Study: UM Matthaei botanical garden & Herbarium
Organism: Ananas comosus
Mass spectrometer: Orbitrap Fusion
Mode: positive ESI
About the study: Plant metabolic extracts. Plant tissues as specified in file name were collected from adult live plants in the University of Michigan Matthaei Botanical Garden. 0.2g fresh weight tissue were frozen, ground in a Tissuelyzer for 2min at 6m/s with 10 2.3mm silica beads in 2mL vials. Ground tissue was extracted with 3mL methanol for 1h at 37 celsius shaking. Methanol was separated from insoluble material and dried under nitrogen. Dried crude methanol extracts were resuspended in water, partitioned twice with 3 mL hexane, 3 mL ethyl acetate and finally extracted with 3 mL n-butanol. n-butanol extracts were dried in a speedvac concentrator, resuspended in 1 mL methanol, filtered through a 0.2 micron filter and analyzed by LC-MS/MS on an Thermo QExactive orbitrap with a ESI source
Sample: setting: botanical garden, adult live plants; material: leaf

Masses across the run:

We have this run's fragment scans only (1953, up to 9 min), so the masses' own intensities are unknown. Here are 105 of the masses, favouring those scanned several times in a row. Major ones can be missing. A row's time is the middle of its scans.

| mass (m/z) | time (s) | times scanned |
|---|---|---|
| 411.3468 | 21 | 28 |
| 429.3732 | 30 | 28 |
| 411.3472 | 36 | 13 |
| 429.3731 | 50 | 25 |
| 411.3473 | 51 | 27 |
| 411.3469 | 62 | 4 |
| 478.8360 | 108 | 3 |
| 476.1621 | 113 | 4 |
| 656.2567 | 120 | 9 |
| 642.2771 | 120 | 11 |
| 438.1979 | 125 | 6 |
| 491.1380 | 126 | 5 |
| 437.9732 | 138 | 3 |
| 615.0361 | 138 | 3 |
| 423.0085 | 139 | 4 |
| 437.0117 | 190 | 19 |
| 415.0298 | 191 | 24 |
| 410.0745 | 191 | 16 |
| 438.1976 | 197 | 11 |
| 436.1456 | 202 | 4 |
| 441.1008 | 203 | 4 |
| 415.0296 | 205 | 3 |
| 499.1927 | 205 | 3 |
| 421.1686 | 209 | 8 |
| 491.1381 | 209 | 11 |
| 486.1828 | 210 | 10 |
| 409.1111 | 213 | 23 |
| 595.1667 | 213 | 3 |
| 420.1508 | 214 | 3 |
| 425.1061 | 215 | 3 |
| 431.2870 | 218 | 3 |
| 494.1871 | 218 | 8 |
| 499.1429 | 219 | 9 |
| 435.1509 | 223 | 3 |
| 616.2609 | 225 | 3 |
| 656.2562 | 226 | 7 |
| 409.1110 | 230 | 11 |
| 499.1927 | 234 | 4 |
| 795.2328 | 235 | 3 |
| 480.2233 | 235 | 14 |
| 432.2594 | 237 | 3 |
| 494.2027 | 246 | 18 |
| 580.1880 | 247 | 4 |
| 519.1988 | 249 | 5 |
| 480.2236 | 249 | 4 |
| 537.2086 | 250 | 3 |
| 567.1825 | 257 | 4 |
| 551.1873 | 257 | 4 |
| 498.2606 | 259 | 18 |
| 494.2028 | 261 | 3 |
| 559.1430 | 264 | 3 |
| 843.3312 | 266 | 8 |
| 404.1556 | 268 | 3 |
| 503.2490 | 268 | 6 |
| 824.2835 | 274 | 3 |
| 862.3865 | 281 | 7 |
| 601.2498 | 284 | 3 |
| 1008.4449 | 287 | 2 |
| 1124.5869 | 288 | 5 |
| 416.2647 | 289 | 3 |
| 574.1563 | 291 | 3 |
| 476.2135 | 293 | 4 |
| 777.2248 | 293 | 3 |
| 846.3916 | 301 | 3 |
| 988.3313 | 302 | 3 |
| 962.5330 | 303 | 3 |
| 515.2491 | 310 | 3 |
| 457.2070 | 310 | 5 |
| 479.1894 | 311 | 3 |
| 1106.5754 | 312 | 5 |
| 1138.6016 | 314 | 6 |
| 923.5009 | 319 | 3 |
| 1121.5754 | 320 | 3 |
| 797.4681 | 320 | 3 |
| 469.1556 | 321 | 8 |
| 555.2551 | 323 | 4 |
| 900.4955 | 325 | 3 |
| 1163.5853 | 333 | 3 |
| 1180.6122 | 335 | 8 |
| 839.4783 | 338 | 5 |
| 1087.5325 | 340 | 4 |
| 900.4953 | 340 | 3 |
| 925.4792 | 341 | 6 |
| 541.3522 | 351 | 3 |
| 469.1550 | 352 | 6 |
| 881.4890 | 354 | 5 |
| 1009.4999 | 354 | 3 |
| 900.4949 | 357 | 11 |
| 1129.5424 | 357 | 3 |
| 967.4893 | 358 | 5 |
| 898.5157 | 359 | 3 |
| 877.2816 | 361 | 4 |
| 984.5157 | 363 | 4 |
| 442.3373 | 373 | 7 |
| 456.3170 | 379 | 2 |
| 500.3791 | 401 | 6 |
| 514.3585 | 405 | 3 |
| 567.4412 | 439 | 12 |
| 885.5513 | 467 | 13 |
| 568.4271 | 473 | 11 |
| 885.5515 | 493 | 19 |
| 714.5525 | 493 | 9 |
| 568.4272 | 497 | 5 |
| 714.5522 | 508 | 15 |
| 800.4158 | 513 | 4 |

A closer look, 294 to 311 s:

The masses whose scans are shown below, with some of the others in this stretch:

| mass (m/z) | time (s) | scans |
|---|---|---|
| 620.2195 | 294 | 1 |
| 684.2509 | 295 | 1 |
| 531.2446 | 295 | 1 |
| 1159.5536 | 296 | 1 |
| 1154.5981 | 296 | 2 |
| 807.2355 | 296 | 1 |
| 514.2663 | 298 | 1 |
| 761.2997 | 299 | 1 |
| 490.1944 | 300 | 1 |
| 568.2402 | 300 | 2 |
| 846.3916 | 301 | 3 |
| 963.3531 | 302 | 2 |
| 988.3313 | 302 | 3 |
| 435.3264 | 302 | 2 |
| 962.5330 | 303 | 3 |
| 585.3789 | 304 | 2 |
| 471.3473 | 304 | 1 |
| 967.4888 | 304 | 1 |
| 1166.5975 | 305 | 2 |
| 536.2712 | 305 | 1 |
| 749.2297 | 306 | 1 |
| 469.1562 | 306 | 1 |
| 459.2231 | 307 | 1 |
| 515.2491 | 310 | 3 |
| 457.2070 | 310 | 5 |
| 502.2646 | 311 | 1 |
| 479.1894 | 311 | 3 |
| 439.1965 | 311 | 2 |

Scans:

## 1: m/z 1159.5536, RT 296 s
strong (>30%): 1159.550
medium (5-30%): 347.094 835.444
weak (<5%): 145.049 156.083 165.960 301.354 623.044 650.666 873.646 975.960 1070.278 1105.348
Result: [M+Na]+ of C54H88O25; a weak lead is CC1(C)CCC2(C(=O)OC3OC(COC4OC(CO)C(O)C(O)C4O)C(O)C(O)C3O)CCC3(C)C(=CCC4C5(C)CC(O)C(OC6OC(CO)C(O)C(OC7OC(CO)C(O)C(O)C7O)C6O)C(C)(CO)C5CCC43C)C2C1 or something close to it. Estimated probability 0.50.
Annotated peaks:
- 145.049 = C6H9O4+
- 347.094 = C12H20NaO10+
- 835.444 = C42H68NaO15+
- 1159.550 = C54H88NaO25+ precursor
Chance of each structure for C54H88O25 [M+Na]+:
- CC1(C)CCC2(C(=O)OC3OC(COC4OC(CO)C(O)C(O)C4O)C(O)C(O)C3O)CCC3(C)C(=CCC4C5(C)CC(O)C(OC6OC(CO)C(O)C(OC7OC(CO)C(O)C(O)C7O)C6O)C(C)(CO)C5CCC43C)C2C1 (0.16)
- CC1(C)CCC2(C(=O)OC3OC(COC4OC(CO)C(O)C(O)C4O)C(O)C(O)C3O)CCC3(C)C(=CCC4C5(C)CC(O)C(OC6OC(CO)C(OC7OC(CO)C(O)C(O)C7O)C(O)C6O)C(C)(CO)C5CCC43C)C2C1 (0.14)
- CC1(C)CCC2(C(=O)OC3OC(CO)C(O)C(O)C3O)CCC3(C)C(=CCC4C5(C)CC(O)C(OC6OC(CO)C(O)C(OC7OC(CO)C(O)C(OC8OC(CO)C(O)C(O)C8O)C7O)C6O)C(C)(CO)C5CCC43C)C2C1 (0.04)
- CC1(C)CCC2(C(=O)OC3OC(CO)C(O)C(O)C3O)CCC3(C)C(=CCC4C5(C)CC(O)C(OC6OC(CO)C(O)C(OC7OC(CO)C(OC8OC(CO)C(O)C(O)C8O)C(O)C7O)C6O)C(C)(CO)C5CCC43C)C2C1 (0.04)
- CC1(C)CCC2(C(=O)OC3OC(CO)C(O)C(O)C3O)CCC3(C)C(=CCC4C5(C)CC(O)C(OC6OC(CO)C(OC7OC(CO)C(O)C(O)C7O)C(OC7OC(CO)C(O)C(O)C7O)C6O)C(C)(CO)C5CCC43C)C2C1 (0.04)
- other (0.58)

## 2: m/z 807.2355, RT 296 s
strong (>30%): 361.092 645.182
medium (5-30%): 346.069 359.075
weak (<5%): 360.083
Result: Best ion formula, uncertain: C35H44NaO20+. This ion alone may not settle the call. Estimated probability 0.64.
Annotated peaks:
- 361.092 = C18H17O8+

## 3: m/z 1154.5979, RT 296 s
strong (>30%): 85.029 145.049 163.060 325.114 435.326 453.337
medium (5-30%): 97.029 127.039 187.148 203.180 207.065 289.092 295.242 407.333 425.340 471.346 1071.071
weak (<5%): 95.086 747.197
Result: Elutes with scan 1, and together they fit one molecule, C54H88O25, as [M+Na]+ there and [M+NH4]+ here. So this ion is probably C54H92NO25+.
Annotated peaks:
- 85.029 = C4H5O2+
- 95.086 = C7H11+
- 97.029 = C5H5O2+
- 145.049 = C6H9O4+
- 163.060 = C6H11O5+
- 187.148 = C14H19+
- 203.180 = C15H23+
- 207.065 = C11H11O4+
- 289.092 = C12H17O8+
- 295.242 = C22H31+
- 325.114 = C12H21O10+
- 425.340 = C29H45O2+
- 435.326 = C30H43O2+
- 453.337 = C30H45O3+
- 471.346 = C30H47O4+

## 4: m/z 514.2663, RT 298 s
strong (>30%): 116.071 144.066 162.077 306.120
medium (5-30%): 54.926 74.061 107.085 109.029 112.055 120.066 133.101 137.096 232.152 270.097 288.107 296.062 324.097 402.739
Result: Best ion formula, uncertain: C25H40NO10+. This scan alone may not settle the call. Estimated probability 0.59.
Annotated peaks:
- 107.085 = C8H11+
- 109.029 = C6H5O2+
- 133.101 = C10H13+
- 137.096 = C9H13O+
- 162.077 = C6H12NO4+
- 270.097 = C12H16NO6+
- 288.107 = C12H18NO7+
- 296.062 = C9H14NO10+
- 306.120 = C12H20NO8+

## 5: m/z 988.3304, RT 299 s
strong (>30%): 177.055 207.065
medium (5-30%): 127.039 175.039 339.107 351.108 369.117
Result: Best ion formula, uncertain: C43H58NO25+. This ion alone may not settle the call. Estimated probability 0.51.
Annotated peaks:
- 175.039 = C10H7O3+
- 177.055 = C10H9O3+
- 207.065 = C11H11O4+
- 339.107 = C16H19O8+
- 351.108 = C17H19O8+
- 369.117 = C17H21O9+

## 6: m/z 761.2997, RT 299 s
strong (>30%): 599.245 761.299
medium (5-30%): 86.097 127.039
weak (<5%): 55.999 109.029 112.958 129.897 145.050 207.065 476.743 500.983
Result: Neutral losses: C6H10O5 to 599.245. Small ions: 109.029 C6H5O2+, 86.097 C5H12N+. Formula: undetermined. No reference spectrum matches.

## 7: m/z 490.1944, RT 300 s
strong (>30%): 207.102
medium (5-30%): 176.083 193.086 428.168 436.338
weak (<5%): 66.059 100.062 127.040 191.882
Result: Tentative formulas, best first: C21H32NO12+ 0.10. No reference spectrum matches.

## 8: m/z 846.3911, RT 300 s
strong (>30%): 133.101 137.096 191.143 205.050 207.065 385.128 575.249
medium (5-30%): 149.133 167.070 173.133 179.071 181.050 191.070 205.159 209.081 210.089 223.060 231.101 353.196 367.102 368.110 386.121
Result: Small ions: 173.133 C13H17+, 149.133 C11H17+, 133.101 C10H13+. Formula: undetermined. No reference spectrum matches.

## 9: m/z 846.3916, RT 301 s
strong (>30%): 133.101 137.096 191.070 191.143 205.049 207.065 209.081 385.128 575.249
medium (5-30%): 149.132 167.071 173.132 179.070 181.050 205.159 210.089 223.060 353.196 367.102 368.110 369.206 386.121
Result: Small ions: 173.132 C13H17+, 149.132 C11H17+, 137.096 C9H13O+, 133.101 C10H13+. Formula: undetermined. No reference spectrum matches.

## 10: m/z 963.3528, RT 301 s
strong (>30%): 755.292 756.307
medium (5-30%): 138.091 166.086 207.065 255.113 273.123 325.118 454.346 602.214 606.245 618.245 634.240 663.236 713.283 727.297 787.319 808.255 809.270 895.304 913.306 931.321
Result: Best ion formula, uncertain: C44H60NaO22+. This ion alone may not settle the call. Estimated probability 0.71.
Annotated peaks:
- 207.065 = C11H11O4+
- 756.307 = C32H52O20+•
- 808.255 = C41H44O17+•
- 931.321 = C43H56NaO21+ loss of CH4O

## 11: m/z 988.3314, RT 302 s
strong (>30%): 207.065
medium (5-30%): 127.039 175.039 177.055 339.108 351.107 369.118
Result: Best ion formula, uncertain: C43H58NO25+. This ion alone may not settle the call. Estimated probability 0.66.
Annotated peaks:
- 175.039 = C10H7O3+
- 177.055 = C10H9O3+
- 207.065 = C11H11O4+
- 339.108 = C16H19O8+
- 351.107 = C17H19O8+
- 369.118 = C17H21O9+

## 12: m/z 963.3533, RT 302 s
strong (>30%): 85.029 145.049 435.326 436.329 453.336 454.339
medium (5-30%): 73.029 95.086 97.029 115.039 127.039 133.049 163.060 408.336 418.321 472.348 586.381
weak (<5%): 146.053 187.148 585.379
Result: Small ions: 115.039 C5H7O3+, 97.029 C5H5O2+, 95.086 C7H11+, 85.029 C4H5O2+, 73.029 C3H5O2+. Formula: undetermined. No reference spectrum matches.

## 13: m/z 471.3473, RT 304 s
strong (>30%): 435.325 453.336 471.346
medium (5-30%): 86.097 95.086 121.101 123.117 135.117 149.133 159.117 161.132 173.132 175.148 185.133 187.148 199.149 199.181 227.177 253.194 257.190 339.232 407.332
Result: Neutral losses: H2O to 453.336, 2 H2O to 435.325, CH2O2 + H2O to 407.332. Small ions: 173.132 C13H17+, 161.132 C12H17+, 159.117 C12H15+, 149.133 C11H17+, 135.117 C10H15+, 123.117 C9H15+, 121.101 C9H13+, 95.086 C7H11+, 86.097 C5H12N+. Formula: undetermined. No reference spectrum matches.

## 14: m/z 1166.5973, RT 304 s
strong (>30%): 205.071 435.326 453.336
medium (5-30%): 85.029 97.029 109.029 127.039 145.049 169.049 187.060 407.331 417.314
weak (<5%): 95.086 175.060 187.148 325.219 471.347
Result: C55H92NO25+; most likely C55H88O25 as [M+NH4]+. No structure assigned. Estimated probability 0.93.
Annotated peaks:
- 85.029 = C4H5O2+
- 95.086 = C7H11+
- 97.029 = C5H5O2+
- 109.029 = C6H5O2+
- 145.049 = C6H9O4+
- 169.049 = C8H9O4+
- 175.060 = C7H11O5+
- 187.060 = C8H11O5+
- 187.148 = C14H19+
- 205.071 = C8H13O6+
- 407.331 = C29H43O+
- 417.314 = C30H41O+
- 435.326 = C30H43O2+
- 453.336 = C30H45O3+
- 471.347 = C30H47O4+

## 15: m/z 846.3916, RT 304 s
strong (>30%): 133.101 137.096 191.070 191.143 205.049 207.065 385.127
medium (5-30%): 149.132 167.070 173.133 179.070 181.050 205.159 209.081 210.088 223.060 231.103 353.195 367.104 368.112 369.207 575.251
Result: Small ions: 173.133 C13H17+, 149.132 C11H17+, 137.096 C9H13O+, 133.101 C10H13+. Formula: undetermined. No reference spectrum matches.

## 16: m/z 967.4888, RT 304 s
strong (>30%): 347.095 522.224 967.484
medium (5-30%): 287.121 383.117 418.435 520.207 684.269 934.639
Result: Best ion formula, uncertain: C47H76NaO19+.

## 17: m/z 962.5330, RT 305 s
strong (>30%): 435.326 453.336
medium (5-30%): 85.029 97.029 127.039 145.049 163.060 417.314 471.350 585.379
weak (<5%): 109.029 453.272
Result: [M+NH4]+ of C47H76O19; probably CC(=CCCC(C)C1CC(O)C2(C)C3CCC4C(C)(C)C(OC5OC(COC6OCC(O)C(O)C6O)C(O)C(O)C5O)CCC45CC35CC(O)C12C)C(=O)OC1OC(CO)C(O)C(O)C1O or a near isomer. Estimated probability 0.81.
Annotated peaks:
- 85.029 = C4H5O2+
- 97.029 = C5H5O2+
- 109.029 = C6H5O2+
- 145.049 = C6H9O4+
- 163.060 = C6H11O5+
- 417.314 = C30H41O+
- 435.326 = C30H43O2+
- 453.336 = C30H45O3+
- 585.379 = C35H53O7+

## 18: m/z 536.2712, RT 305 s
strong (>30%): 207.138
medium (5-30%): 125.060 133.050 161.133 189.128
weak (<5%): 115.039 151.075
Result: C24H42NO12+; most likely C24H38O12 as [M+NH4]+. No structure assigned. Estimated probability 0.99.
Annotated peaks:
- 115.039 = C5H7O3+
- 125.060 = C7H9O2+
- 133.050 = C5H9O4+
- 151.075 = C9H11O2+
- 161.133 = C12H17+
- 189.128 = C13H17O+
- 207.138 = C13H19O2+

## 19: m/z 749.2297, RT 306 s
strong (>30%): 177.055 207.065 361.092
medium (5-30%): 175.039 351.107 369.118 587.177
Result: Best ion formula, uncertain: C35H41O18+. Estimated probability 0.81.
Annotated peaks:
- 175.039 = C10H7O3+
- 177.055 = C10H9O3+
- 207.065 = C11H11O4+
- 351.107 = C17H19O8+
- 361.092 = C18H17O8+
- 369.118 = C17H21O9+
- 587.177 = C29H31O13+

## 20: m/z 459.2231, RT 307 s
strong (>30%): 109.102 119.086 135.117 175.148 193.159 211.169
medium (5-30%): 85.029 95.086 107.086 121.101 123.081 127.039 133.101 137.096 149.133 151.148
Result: [M+H]+ of C22H34O10; a weak lead is CC1=CC(=O)CC(C)(C)C1CCC(C)OC1OC(COC(=O)CC(=O)O)C(O)C(O)C1O or something close to it. Estimated probability 0.70. Likely class: Fatty Acyls.
Annotated peaks:
- 85.029 = C4H5O2+
- 95.086 = C7H11+
- 107.086 = C8H11+
- 109.102 = C8H13+
- 119.086 = C9H11+
- 121.101 = C9H13+
- 123.081 = C8H11O+
- 133.101 = C10H13+
- 135.117 = C10H15+
- 137.096 = C9H13O+
- 149.133 = C11H17+
- 151.148 = C11H19+
- 175.148 = C13H19+
- 193.159 = C13H21O+
- 211.169 = C13H23O2+

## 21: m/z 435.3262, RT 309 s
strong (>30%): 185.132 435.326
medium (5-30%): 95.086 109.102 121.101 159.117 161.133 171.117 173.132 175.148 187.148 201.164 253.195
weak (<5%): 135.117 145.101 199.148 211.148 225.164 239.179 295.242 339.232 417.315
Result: Ion formula C30H43O2+; adduct and structure open. Estimated probability 1.00.
Annotated peaks:
- 95.086 = C7H11+
- 109.102 = C8H13+
- 121.101 = C9H13+
- 135.117 = C10H15+
- 145.101 = C11H13+
- 159.117 = C12H15+
- 161.133 = C12H17+
- 171.117 = C13H15+
- 173.132 = C13H17+
- 175.148 = C13H19+
- 185.132 = C14H17+
- 187.148 = C14H19+
- 199.148 = C15H19+
- 201.164 = C15H21+
- 211.148 = C16H19+
- 225.164 = C17H21+
- 239.179 = C18H23+
- 253.195 = C19H25+
- 295.242 = C22H31+
- 339.232 = C23H31O2+ loss of C7H12
- 417.315 = C30H41O+ loss of H2O
- 435.326 = C30H43O2+ precursor

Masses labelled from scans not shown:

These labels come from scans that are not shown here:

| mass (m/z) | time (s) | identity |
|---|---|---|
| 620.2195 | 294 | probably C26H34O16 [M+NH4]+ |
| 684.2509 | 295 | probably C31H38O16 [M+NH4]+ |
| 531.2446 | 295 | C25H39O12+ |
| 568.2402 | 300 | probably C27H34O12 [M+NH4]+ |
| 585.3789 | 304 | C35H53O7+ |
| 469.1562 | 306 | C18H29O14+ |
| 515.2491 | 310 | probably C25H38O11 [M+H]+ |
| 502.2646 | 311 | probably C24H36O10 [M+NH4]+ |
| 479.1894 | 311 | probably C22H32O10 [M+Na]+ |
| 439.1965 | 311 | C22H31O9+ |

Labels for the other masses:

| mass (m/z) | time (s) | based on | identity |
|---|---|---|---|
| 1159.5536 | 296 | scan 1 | tentatively CC1(C)CCC2(C(=O)OC3OC(COC4OC(CO)C(O)C(O)C4O)C(O)C(O)C3O)CCC3(C)C(=CCC4C5(C)CC(O)C(OC6OC(CO)C(O)C(OC7OC(CO)C(O)C(O)C7O)C6O)C(C)(CO)C5CCC43C)C2C1 or an isomer, C54H88O25 [M+Na]+ |
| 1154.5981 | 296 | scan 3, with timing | probably [M+NH4]+ of the molecule that gives 1159.5536 (C54H88O25) |
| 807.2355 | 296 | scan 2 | tentatively C35H44NaO20+ |
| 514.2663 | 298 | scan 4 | tentatively C25H40NO10+ |
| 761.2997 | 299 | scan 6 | unknown |
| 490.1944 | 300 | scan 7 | unknown |
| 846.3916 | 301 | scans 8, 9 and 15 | unknown |
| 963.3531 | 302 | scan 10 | tentatively C44H60NaO22+ |
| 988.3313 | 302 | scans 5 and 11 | tentatively C43H58NO25+ |
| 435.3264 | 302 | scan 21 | C30H43O2+ |
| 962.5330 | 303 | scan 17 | likely CC(=CCCC(C)C1CC(O)C2(C)C3CCC4C(C)(C)C(OC5OC(COC6OCC(O)C(O)C6O)C(O)C(O)C5O)CCC45CC35CC(O)C12C)C(=O)OC1OC(CO)C(O)C(O)C1O or an isomer, C47H76O19 [M+NH4]+ |
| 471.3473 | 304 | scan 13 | unknown |
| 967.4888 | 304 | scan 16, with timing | probably [M+Na]+ of the molecule that gives 962.5330 (C47H76O19) |
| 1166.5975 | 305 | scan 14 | probably C55H88O25 [M+NH4]+ |
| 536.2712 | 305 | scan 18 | probably C24H38O12 [M+NH4]+ |
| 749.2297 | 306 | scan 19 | tentatively C35H41O18+ |
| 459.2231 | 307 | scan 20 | tentatively CC1=CC(=O)CC(C)(C)C1CCC(C)OC1OC(COC(=O)CC(=O)O)C(O)C(O)C1O or an isomer, C22H34O10 [M+H]+ |
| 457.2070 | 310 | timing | probably [M+H]+ of the molecule that gives 479.1894 (C22H32O10) |

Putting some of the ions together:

- At 296 s, 2 masses probably come from one molecule, tentatively CC1(C)CCC2(C(=O)OC3OC(COC4OC(CO)C(O)C(O)C4O)C(O)C(O)C3O)CCC3(C)C(=CCC4C5(C)CC(O)C(OC6OC(CO)C(O)C(OC7OC(CO)C(O)C(O)C7O)C6O)C(C)(CO)C5CCC43C)C2C1 or an isomer (C54H88O25): 1159.5536 [M+Na]+ and 1154.5981 [M+NH4]+.
- At 303 s, 2 masses probably come from one molecule, likely CC(=CCCC(C)C1CC(O)C2(C)C3CCC4C(C)(C)C(OC5OC(COC6OCC(O)C(O)C6O)C(O)C(O)C5O)CCC45CC35CC(O)C12C)C(=O)OC1OC(CO)C(O)C(O)C1O or an isomer (C47H76O19): 962.5330 [M+NH4]+ and 967.4888 [M+Na]+.
- At 311 s, 2 masses probably come from one molecule, C22H32O10: 479.1894 [M+Na]+ and 457.2070 [M+H]+.